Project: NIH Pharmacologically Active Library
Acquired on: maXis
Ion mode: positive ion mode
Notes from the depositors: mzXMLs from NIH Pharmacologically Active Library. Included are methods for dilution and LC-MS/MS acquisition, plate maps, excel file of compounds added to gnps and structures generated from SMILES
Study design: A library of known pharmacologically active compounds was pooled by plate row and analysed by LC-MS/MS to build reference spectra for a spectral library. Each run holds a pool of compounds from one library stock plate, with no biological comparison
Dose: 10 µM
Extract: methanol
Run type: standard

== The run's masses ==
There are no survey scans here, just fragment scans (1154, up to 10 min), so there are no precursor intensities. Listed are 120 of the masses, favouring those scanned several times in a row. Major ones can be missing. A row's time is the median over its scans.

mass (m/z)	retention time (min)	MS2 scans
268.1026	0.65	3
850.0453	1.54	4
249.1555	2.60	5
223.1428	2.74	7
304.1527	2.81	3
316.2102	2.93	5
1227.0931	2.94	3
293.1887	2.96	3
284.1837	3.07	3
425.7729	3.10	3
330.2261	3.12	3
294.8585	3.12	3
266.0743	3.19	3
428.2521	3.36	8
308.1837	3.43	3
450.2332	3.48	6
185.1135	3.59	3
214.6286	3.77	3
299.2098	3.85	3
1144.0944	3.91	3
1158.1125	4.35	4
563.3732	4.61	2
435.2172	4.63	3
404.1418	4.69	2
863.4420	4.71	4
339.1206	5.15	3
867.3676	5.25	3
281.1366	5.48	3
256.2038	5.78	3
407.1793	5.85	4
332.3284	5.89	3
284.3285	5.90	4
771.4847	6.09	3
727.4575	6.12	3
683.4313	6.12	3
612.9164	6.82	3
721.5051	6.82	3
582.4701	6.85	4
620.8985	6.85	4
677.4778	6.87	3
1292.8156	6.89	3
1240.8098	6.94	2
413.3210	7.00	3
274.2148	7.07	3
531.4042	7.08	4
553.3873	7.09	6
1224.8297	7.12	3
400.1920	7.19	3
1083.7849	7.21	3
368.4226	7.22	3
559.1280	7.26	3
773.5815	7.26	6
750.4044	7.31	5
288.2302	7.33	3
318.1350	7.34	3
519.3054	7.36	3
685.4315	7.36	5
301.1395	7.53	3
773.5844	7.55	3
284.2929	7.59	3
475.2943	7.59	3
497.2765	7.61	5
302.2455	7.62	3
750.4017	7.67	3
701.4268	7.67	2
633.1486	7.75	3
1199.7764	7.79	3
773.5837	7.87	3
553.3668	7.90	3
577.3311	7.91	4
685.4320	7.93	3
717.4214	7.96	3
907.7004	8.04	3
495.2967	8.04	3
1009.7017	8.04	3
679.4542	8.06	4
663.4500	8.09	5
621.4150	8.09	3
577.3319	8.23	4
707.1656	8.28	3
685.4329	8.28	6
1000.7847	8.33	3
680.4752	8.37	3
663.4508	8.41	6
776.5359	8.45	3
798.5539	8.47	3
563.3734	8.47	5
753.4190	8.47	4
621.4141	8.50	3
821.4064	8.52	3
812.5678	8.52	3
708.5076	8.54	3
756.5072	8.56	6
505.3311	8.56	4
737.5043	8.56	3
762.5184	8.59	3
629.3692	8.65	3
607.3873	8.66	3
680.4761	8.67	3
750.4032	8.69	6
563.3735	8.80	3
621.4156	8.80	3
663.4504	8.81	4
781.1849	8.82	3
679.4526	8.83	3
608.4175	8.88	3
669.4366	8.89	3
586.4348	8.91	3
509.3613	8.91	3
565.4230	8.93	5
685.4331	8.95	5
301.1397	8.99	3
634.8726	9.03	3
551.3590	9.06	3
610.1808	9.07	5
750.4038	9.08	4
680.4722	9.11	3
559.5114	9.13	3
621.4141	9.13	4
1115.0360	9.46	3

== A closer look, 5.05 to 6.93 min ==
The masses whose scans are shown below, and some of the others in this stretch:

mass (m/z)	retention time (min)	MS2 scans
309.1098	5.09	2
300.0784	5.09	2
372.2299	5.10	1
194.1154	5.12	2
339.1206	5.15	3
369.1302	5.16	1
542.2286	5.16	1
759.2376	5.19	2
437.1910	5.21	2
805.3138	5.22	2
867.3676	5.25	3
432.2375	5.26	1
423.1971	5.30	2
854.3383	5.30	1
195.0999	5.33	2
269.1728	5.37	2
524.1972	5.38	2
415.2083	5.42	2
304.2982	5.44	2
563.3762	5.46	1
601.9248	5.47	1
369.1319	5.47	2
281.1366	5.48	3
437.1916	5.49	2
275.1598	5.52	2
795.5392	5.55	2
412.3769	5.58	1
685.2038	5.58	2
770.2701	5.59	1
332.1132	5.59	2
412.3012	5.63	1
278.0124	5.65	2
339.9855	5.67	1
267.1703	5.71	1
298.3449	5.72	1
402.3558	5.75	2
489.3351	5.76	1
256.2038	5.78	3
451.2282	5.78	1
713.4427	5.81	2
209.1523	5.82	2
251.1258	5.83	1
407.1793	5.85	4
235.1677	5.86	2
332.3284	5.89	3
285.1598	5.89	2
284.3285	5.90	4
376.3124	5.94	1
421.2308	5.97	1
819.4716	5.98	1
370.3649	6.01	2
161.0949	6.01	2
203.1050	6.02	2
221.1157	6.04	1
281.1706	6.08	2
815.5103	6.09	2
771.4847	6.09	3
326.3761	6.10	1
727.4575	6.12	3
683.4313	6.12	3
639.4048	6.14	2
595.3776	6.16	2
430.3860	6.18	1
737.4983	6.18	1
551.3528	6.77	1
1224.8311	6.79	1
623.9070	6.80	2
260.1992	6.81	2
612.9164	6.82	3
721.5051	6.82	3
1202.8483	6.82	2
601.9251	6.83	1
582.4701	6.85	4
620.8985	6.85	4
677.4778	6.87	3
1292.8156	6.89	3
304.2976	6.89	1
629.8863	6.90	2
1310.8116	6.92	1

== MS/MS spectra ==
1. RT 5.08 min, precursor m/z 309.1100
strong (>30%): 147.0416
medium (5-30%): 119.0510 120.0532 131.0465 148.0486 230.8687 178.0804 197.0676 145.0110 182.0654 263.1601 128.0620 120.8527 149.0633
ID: Tentative composition C19H17O4+. Some main peaks are unassigned, so the spectrum may be mixed.

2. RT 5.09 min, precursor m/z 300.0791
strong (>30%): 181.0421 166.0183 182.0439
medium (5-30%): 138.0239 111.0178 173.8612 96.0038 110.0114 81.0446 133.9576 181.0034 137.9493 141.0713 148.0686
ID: Tentatively Frentizole, COc1ccc2nc(NC(=O)Nc3ccccc3)sc2c1 (C15H13N3O2S, [M+H]+).
Chance of each structure for C15H13N3O2S [M+H]+:
- Frentizole, COc1ccc2nc(NC(=O)Nc3ccccc3)sc2c1, p=61%
- 1-(5-methoxy-1,3-benzothiazol-2-yl)-3-phenylurea, COc1ccc2sc(NC(=O)Nc3ccccc3)nc2c1, p=5%
- something else, p=34%
Annotated peaks:
- 81.0446 = C4H5N2+
- 111.0178 = C4H3N2O2+
- 181.0421 = C8H9N2OS+

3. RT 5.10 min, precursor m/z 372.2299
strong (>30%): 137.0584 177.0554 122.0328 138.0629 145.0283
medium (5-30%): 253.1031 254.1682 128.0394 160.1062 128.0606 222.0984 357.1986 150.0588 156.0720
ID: Tentative composition C26H30NO+. A better scan would help confirm this. Some main peaks are unassigned, so the spectrum may be mixed.

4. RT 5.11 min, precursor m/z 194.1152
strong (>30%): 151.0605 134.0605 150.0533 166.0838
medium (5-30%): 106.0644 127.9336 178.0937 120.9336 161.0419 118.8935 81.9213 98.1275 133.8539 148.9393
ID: Tentatively Ethyl 4-(dimethylamino)benzoate, CCOC(=O)c1ccc(N(C)C)cc1 (C11H15NO2, [M+H]+).
Annotated peaks:
- 106.0644 = C7H8N+
- 134.0605 = C8H8NO+
- 150.0533 = C8H8NO2+
- 166.0838 = C9H12NO2+

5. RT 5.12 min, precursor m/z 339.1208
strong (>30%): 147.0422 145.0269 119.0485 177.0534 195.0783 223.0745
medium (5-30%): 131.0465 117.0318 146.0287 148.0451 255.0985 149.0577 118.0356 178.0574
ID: [M+H]+ of C20H18O5; probably Demethoxycurcumin, COc1cc(C=CC(=O)CC(=O)C=Cc2ccc(O)cc2)ccc1O or a near isomer. A better scan would help confirm this.
Chance of each structure for C20H18O5 [M+H]+:
- Demethoxycurcumin, COc1cc(C=CC(=O)CC(=O)C=Cc2ccc(O)cc2)ccc1O, p=17%
- COc1cccc(C=CC(=O)CC(=O)C=Cc2ccc(O)cc2)c1O, p=7%
- COc1cc(C=CC(=O)CC(=O)C=Cc2ccccc2O)ccc1O, p=5%
- COc1ccc(C=CC(=O)CC(=O)C=Cc2ccc(O)cc2)cc1O, p=4%
- COc1ccc(O)c(C=CC(=O)CC(=O)C=Cc2ccc(O)cc2)c1, p=3%
- something else, p=64%
Annotated peaks:
- 117.0318 = C8H5O+
- 119.0485 = C8H7O+
- 145.0269 = C9H5O2+
- 147.0422 = C9H7O2+
- 149.0577 = C9H9O2+
- 177.0534 = C10H9O3+
- 195.0783 = C14H11O+
- 223.0745 = C15H11O2+
- 255.0985 = C16H15O3+

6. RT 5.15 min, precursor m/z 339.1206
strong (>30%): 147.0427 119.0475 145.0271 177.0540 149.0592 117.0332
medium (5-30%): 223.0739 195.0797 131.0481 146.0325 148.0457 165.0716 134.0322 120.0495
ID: [M+H]+ of C20H18O5; probably Demethoxycurcumin, COc1cc(C=CC(=O)CC(=O)C=Cc2ccc(O)cc2)ccc1O or a near isomer. A better scan would help confirm this.
Chance of each structure for C20H18O5 [M+H]+:
- Demethoxycurcumin, COc1cc(C=CC(=O)CC(=O)C=Cc2ccc(O)cc2)ccc1O, p=17%
- COc1cccc(C=CC(=O)CC(=O)C=Cc2ccc(O)cc2)c1O, p=7%
- COc1cc(C=CC(=O)CC(=O)C=Cc2ccccc2O)ccc1O, p=5%
- COc1ccc(C=CC(=O)CC(=O)C=Cc2ccc(O)cc2)cc1O, p=4%
- COc1ccc(O)c(C=CC(=O)CC(=O)C=Cc2ccc(O)cc2)c1, p=3%
- something else, p=64%
Annotated peaks:
- 117.0332 = C8H5O+
- 119.0475 = C8H7O+
- 131.0481 = C9H7O+
- 145.0271 = C9H5O2+
- 147.0427 = C9H7O2+
- 149.0592 = C9H9O2+
- 177.0540 = C10H9O3+
- 195.0797 = C14H11O+
- 223.0739 = C15H11O2+

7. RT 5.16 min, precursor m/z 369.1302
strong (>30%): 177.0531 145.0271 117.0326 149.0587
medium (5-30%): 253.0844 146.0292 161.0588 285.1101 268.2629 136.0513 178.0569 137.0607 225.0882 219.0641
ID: Likely curcumin, COc1cc(C=CC(=O)CC(=O)C=Cc2ccc(O)c(OC)c2)ccc1O (C21H20O6, [M+H]+).
Chance of each structure for C21H20O6 [M+H]+:
- curcumin, COc1cc(C=CC(=O)CC(=O)C=Cc2ccc(O)c(OC)c2)ccc1O, p=84%
- something else, p=16%
Annotated peaks:
- 117.0326 = C8H5O+
- 137.0607 = C8H9O2+
- 145.0271 = C9H5O2+
- 149.0587 = C9H9O2+
- 161.0588 = C10H9O2+
- 177.0531 = C10H9O3+ feruloyl acylium
- 219.0641 = C12H11O4+
- 225.0882 = C15H13O2+
- 253.0844 = C16H13O3+
- 285.1101 = C17H17O4+

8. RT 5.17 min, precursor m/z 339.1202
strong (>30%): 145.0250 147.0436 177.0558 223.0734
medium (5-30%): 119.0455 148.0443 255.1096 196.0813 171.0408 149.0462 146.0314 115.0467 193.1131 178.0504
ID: Ion formula C20H19O5+; adduct and structure open. Some main peaks are unassigned, so the spectrum may be mixed.

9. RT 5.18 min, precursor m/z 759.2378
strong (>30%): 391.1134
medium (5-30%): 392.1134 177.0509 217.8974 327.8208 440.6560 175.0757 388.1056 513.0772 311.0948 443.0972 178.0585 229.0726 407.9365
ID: Comes out with scan 7, and together they fit one molecule, C21H20O6, as [M+H]+ there and [2M+Na]+ here. Likely curcumin, COc1cc(C=CC(=O)CC(=O)C=Cc2ccc(O)c(OC)c2)ccc1O (C21H20O6, [2M+Na]+). This ion alone may not settle the call.
Annotated peaks:
- 175.0757 = C11H11O2+
- 177.0509 = C8H10NaO3+
- 229.0726 = C10H13O6+

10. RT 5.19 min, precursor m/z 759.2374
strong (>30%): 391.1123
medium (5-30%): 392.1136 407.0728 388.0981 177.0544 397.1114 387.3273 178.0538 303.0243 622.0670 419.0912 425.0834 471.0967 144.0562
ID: Appears at about the same time as scan 7, and the two masses fit one molecule, C21H20O6, as [M+H]+ there and [2M+Na]+ here. Tentatively curcumin, COc1cc(C=CC(=O)CC(=O)C=Cc2ccc(O)c(OC)c2)ccc1O (C21H20O6, [2M+Na]+). This ion alone may not settle the call.
Annotated peaks:
- 177.0544 = C10H9O3+

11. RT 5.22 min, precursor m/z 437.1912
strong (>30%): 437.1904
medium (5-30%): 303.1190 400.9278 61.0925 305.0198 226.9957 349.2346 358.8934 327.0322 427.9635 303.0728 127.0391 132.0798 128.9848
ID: Tentative composition C24H30NaO6+. This ion alone may not settle the call.

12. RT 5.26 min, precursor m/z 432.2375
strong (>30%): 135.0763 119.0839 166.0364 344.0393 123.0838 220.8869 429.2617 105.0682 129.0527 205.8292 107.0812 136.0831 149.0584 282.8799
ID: Tentative composition C24H34NO6+. This ion alone may not settle the call. Some main peaks are unassigned, so the spectrum may be mixed.

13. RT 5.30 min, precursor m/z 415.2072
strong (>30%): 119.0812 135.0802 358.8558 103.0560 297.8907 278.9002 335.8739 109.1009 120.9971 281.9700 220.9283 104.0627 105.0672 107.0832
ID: Tentative composition C22H32NaO6+. A better scan would help confirm this. Some main peaks are unassigned, so the spectrum may be mixed.

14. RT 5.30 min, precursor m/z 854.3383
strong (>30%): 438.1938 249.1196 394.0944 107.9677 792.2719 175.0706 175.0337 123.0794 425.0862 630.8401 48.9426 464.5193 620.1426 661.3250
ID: Tentative composition C47H52NO14+. This ion alone may not settle the call. Some main peaks are unassigned, so the spectrum may be mixed.

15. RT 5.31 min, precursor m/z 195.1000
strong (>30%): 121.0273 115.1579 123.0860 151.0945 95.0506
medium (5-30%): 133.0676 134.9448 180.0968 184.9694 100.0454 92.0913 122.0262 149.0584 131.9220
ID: Ion formula C11H15O3+; adduct and structure open. A better scan would help confirm this. Some main peaks are unassigned, so the spectrum may be mixed.

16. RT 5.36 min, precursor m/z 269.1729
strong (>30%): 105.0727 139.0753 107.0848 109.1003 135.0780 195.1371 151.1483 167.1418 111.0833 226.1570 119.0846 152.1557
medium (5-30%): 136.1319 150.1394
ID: Tentative composition C15H25O4+. A better scan would help confirm this. Some main peaks are unassigned, so the spectrum may be mixed.

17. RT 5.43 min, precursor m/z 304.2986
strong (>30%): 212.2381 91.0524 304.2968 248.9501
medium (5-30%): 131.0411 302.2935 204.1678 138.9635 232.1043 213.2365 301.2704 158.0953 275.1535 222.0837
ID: Ion formula C21H38N+; adduct and structure open. Some main peaks are unassigned, so the spectrum may be mixed.

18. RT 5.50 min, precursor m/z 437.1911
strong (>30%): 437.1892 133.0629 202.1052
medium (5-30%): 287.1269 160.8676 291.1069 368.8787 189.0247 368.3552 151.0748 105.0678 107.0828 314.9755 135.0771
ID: Tentative composition C24H30NaO6+. This ion alone may not settle the call. Some main peaks are unassigned, so the spectrum may be mixed.

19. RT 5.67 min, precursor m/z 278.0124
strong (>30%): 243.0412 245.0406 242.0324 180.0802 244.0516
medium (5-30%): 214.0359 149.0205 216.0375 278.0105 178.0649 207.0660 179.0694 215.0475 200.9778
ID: Tentative composition C14H10Cl2NO+. Some main peaks are unassigned, so the spectrum may be mixed.

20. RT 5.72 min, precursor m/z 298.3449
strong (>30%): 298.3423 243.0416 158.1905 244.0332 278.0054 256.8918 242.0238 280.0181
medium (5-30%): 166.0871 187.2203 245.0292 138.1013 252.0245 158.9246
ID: Tentative composition C20H44N+. A better scan would help confirm this. Some main peaks are unassigned, so the spectrum may be mixed.

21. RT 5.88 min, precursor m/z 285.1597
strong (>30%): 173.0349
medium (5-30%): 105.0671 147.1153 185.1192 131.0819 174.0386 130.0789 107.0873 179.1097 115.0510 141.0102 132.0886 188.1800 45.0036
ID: Likely formula C15H25O3P ([M+H]+, ion C15H26O3P+). A better scan would help confirm this.
Annotated peaks:
- 147.1153 = C11H15+
- 173.0349 = C7H10O3P+

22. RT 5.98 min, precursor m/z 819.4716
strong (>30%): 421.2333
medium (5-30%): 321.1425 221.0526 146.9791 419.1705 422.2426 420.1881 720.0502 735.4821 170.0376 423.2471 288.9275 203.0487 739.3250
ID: Tentatively Tri(butoxyethyl)phosphate, CCCCOCCOP(=O)(OCCOCCCC)OCCOCCCC (C18H39O7P, [2M+Na]+). This ion alone may not settle the call.

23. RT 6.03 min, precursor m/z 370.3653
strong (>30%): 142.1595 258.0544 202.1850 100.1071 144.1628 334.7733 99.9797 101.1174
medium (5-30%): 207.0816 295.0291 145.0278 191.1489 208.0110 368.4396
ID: Tentative composition C23H48NO2+. A better scan would help confirm this. Some main peaks are unassigned, so the spectrum may be mixed.

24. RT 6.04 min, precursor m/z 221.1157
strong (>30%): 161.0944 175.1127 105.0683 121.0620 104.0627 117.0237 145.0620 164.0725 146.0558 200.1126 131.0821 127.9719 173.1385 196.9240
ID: Tentative composition C13H17O3+. Some main peaks are unassigned, so the spectrum may be mixed.

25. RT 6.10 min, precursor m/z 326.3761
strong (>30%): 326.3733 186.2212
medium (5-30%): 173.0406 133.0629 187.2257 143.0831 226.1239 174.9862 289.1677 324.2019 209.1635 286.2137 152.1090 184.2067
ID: [M]+ of C22H48N; a weak lead is Didecyl-dimethylammonium, CCCCCCCCCC[N+](C)(C)CCCCCCCCCC or something close to it. Some main peaks are unassigned, so the spectrum may be mixed.

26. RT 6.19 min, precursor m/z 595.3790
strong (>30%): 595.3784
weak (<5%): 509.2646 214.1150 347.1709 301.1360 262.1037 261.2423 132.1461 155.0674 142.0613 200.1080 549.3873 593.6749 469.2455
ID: Tentative composition C33H55O9+. A better scan would help confirm this.

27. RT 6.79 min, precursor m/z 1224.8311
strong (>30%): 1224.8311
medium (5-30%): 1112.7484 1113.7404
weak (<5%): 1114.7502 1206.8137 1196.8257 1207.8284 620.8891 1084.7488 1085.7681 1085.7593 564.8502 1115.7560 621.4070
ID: Likely formula C62H111N11O12 ([M+Na]+, ion C62H111N11NaO12+).
Chance of each structure for C62H111N11O12 [M+Na]+:
- CC=CCC(C)C(O)C1C(=O)NC(CC)C(=O)N(C)CC(=O)N(C)C(CC(C)C)C(=O)NC(C(C)C)C(=O)N(C)C(CC(C)C)C(=O)NC(C)C(=O)N(C)CC(=O)N(C)C(CC(C)C)C(=O)N(C)C(CC(C)C)C(=O)N(C)C(C(C)C)C(=O)N1C, p=7%
- Isocyclosporin A, CC=CCC(C)C1OC(=O)C(C(C)C)N(C)C(=O)C(CC(C)C)N(C)C(=O)C(CC(C)C)N(C)C(=O)C(C)NC(=O)C(C)NC(=O)C(CC(C)C)N(C)C(=O)C(C(C)C)NC(=O)C(CC(C)C)N(C)C(=O)CN(C)C(=O)C(CC)NC(=O)C1NC, p=6%
- CC=CCC(C)C(O)C1C(=O)NC(CC)C(=O)N(C)CC(=O)N(C)C(C(C)CC)C(=O)NC(C(C)C)C(=O)N(C)C(CC(C)C)C(=O)NC(C)C(=O)NC(C)C(=O)N(C)C(CC(C)C)C(=O)N(C)C(CC(C)C)C(=O)N(C)C(C(C)C)C(=O)N1C, p=4%
- something else, p=83%
Annotated peaks:
- 1206.8137 = C62H109N11NaO11+
- 1224.8311 = C62H111N11NaO12+ (precursor)

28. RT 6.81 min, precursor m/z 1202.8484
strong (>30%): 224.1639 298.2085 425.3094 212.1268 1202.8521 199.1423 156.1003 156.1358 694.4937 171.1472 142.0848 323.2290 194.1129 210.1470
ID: Appears at about the same time as scan 27, and together they fit one molecule, C62H111N11O12, as [M+Na]+ there and [M+H]+ here. So this ion is probably C62H112N11O12+.
Annotated peaks:
- 224.1639 = C13H22NO2+
- 1202.8521 = C62H112N11O12+ (precursor)

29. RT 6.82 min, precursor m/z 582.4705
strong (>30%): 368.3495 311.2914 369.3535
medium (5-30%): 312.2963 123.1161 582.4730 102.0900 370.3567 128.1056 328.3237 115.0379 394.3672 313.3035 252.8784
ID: Tentative composition C34H64NO6+. A better scan would help confirm this.
Annotated peaks:
- 102.0900 = C5H12NO+
- 115.0379 = C5H7O3+
- 123.1161 = C9H15+
- 128.1056 = C7H14NO+
- 311.2914 = C20H39O2+
- 328.3237 = C20H42NO2+
- 368.3495 = C23H46NO2+
- 394.3672 = C25H48NO2+
- 582.4730 = C34H64NO6+ (precursor)

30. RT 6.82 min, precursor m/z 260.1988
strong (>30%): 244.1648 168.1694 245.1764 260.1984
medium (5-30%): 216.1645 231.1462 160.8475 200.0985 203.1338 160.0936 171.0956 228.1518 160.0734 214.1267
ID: Tentative composition C17H26NO+. A better scan would help confirm this. Some main peaks are unassigned, so the spectrum may be mixed.

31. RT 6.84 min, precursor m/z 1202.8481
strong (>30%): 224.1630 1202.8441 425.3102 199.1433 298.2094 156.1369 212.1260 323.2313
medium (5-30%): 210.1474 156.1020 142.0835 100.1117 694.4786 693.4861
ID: Elutes with scan 27, and the two masses fit one molecule, C62H111N11O12, as [M+Na]+ there and [M+H]+ here. That would make the ion C62H112N11O12+.
Annotated peaks:
- 100.1117 = C6H14N+
- 156.1020 = C8H14NO2+
- 156.1369 = C9H18NO+
- 199.1433 = C10H19N2O2+
- 1202.8441 = C62H112N11O12+ (precursor)

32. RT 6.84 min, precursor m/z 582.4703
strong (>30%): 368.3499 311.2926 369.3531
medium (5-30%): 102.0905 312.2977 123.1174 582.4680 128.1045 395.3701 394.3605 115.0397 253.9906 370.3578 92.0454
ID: Tentative composition C34H64NO6+. A better scan would help confirm this.
Annotated peaks:
- 102.0905 = C5H12NO+
- 115.0397 = C5H7O3+
- 123.1174 = C9H15+
- 311.2926 = C20H39O2+
- 368.3499 = C23H46NO2+
- 582.4680 = C34H64NO6+ (precursor)

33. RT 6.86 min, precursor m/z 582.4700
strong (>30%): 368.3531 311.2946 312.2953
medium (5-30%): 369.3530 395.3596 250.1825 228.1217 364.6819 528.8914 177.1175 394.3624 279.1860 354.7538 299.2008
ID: Tentative composition C34H64NO6+. A better scan would help confirm this.
Annotated peaks:
- 228.1217 = C11H18NO4+
- 299.2008 = C20H27O2+
- 311.2946 = C20H39O2+
- 368.3531 = C23H46NO2+
- 394.3624 = C25H48NO2+

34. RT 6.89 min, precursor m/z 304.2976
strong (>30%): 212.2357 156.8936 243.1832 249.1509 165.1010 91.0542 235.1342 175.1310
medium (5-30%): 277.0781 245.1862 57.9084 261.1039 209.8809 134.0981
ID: [M]+ of C21H38N; a weak lead is Benzododecinium, CCCCCCCCCCCC[N+](C)(C)Cc1ccccc1 or something close to it. Some main peaks are unassigned, so the spectrum may be mixed.

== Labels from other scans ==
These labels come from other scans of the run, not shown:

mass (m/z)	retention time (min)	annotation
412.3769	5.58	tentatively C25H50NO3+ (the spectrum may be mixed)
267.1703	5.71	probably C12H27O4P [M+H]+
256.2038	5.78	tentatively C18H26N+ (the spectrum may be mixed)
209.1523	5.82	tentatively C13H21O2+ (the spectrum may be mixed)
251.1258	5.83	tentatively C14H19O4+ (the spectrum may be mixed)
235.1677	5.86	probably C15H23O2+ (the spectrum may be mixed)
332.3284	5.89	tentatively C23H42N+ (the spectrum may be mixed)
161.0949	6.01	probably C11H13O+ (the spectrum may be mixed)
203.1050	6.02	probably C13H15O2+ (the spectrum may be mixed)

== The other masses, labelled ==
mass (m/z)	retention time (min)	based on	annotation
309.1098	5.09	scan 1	tentatively C19H17O4+ (the spectrum may be mixed)
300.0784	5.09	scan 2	tentatively Frentizole, C15H13N3O2S [M+H]+
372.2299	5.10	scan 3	tentatively C26H30NO+ (the spectrum may be mixed)
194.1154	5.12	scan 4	tentatively Ethyl 4-(dimethylamino)benzoate, C11H15NO2 [M+H]+
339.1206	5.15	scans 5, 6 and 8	likely Demethoxycurcumin or an isomer, C20H18O5 [M+H]+
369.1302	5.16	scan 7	likely curcumin, C21H20O6 [M+H]+
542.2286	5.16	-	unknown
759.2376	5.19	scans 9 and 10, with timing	probably [2M+Na]+ of the molecule that gives 369.1302 (likely curcumin)
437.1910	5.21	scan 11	tentatively C24H30NaO6+
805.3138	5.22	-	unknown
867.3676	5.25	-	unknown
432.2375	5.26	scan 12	tentatively C24H34NO6+ (the spectrum may be mixed)
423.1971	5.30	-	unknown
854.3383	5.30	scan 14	tentatively C47H52NO14+ (the spectrum may be mixed)
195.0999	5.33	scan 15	probably C11H15O3+ (the spectrum may be mixed)
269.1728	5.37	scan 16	tentatively C15H25O4+ (the spectrum may be mixed)
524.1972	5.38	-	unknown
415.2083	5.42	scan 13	tentatively C22H32NaO6+ (the spectrum may be mixed)
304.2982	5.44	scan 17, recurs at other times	probably C21H38N+ (the spectrum may be mixed) (perhaps background, or a peak's tail)
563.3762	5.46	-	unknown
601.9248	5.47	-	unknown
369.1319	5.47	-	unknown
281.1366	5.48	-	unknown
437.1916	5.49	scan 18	tentatively C24H30NaO6+ (the spectrum may be mixed)
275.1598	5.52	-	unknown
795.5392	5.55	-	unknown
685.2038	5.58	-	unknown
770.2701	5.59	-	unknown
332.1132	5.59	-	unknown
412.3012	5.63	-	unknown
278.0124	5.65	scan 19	tentatively C14H10Cl2NO+ (the spectrum may be mixed)
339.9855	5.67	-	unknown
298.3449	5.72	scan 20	tentatively C20H44N+ (the spectrum may be mixed)
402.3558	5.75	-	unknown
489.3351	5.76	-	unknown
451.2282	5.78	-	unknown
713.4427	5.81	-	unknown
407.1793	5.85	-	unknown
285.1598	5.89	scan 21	probably C15H25O3P [M+H]+
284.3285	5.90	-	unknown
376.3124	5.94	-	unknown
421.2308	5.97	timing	probably [M+Na]+ of the molecule that gives 819.4716 (tentatively Tri(butoxyethyl)phosphate), usually a lab contaminant
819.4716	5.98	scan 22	tentatively Tri(butoxyethyl)phosphate, C18H39O7P [2M+Na]+, usually a lab contaminant
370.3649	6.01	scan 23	tentatively C23H48NO2+ (the spectrum may be mixed)
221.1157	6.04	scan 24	tentatively C13H17O3+ (the spectrum may be mixed)
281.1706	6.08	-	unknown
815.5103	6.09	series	likely a PEG-type polymer or detergent, one of a series 44.026 Da apart in neutral mass
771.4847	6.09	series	likely a PEG-type polymer or detergent, one of a series 44.026 Da apart in neutral mass
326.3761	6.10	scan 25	tentatively Didecyl-dimethylammonium or an isomer, C22H48N [M]+ (the spectrum may be mixed), usually a lab contaminant
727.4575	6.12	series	likely a PEG-type polymer or detergent, one of a series 44.026 Da apart in neutral mass
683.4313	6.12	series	likely a PEG-type polymer or detergent, one of a series 44.026 Da apart in neutral mass
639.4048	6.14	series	likely a PEG-type polymer or detergent, one of a series 44.026 Da apart in neutral mass
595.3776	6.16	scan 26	tentatively C33H55O9+, in a PEG-type series, so probably a contaminant
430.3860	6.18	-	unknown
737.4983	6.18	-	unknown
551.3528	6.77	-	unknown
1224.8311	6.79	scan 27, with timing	probably [M+Na]+ of the molecule that gives 1202.8483 (C62H111N11O12)
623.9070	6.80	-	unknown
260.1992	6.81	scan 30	tentatively C17H26NO+ (the spectrum may be mixed)
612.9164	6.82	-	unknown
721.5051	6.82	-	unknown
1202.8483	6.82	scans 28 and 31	probably C62H111N11O12 [M+H]+
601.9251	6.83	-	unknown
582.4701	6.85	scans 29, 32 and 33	tentatively C34H64NO6+
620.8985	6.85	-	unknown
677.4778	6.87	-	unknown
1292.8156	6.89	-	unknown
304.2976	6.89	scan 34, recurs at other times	tentatively Benzododecinium or an isomer, C21H38N [M]+ (the spectrum may be mixed), usually a lab contaminant (perhaps background, or a peak's tail)
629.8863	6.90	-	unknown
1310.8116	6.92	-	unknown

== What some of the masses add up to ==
- At 5.16 min, 2 masses probably come from one molecule, likely curcumin (C21H20O6): 369.1302 [M+H]+ and 759.2376 [2M+Na]+.
- At 5.98 min, 2 masses probably come from one molecule, tentatively Tri(butoxyethyl)phosphate (C18H39O7P), usually a lab contaminant: 819.4716 [2M+Na]+ and 421.2308 [M+Na]+.
- At 6.82 min, 2 masses probably come from one molecule, C62H111N11O12: 1202.8483 [M+H]+ and 1224.8311 [M+Na]+.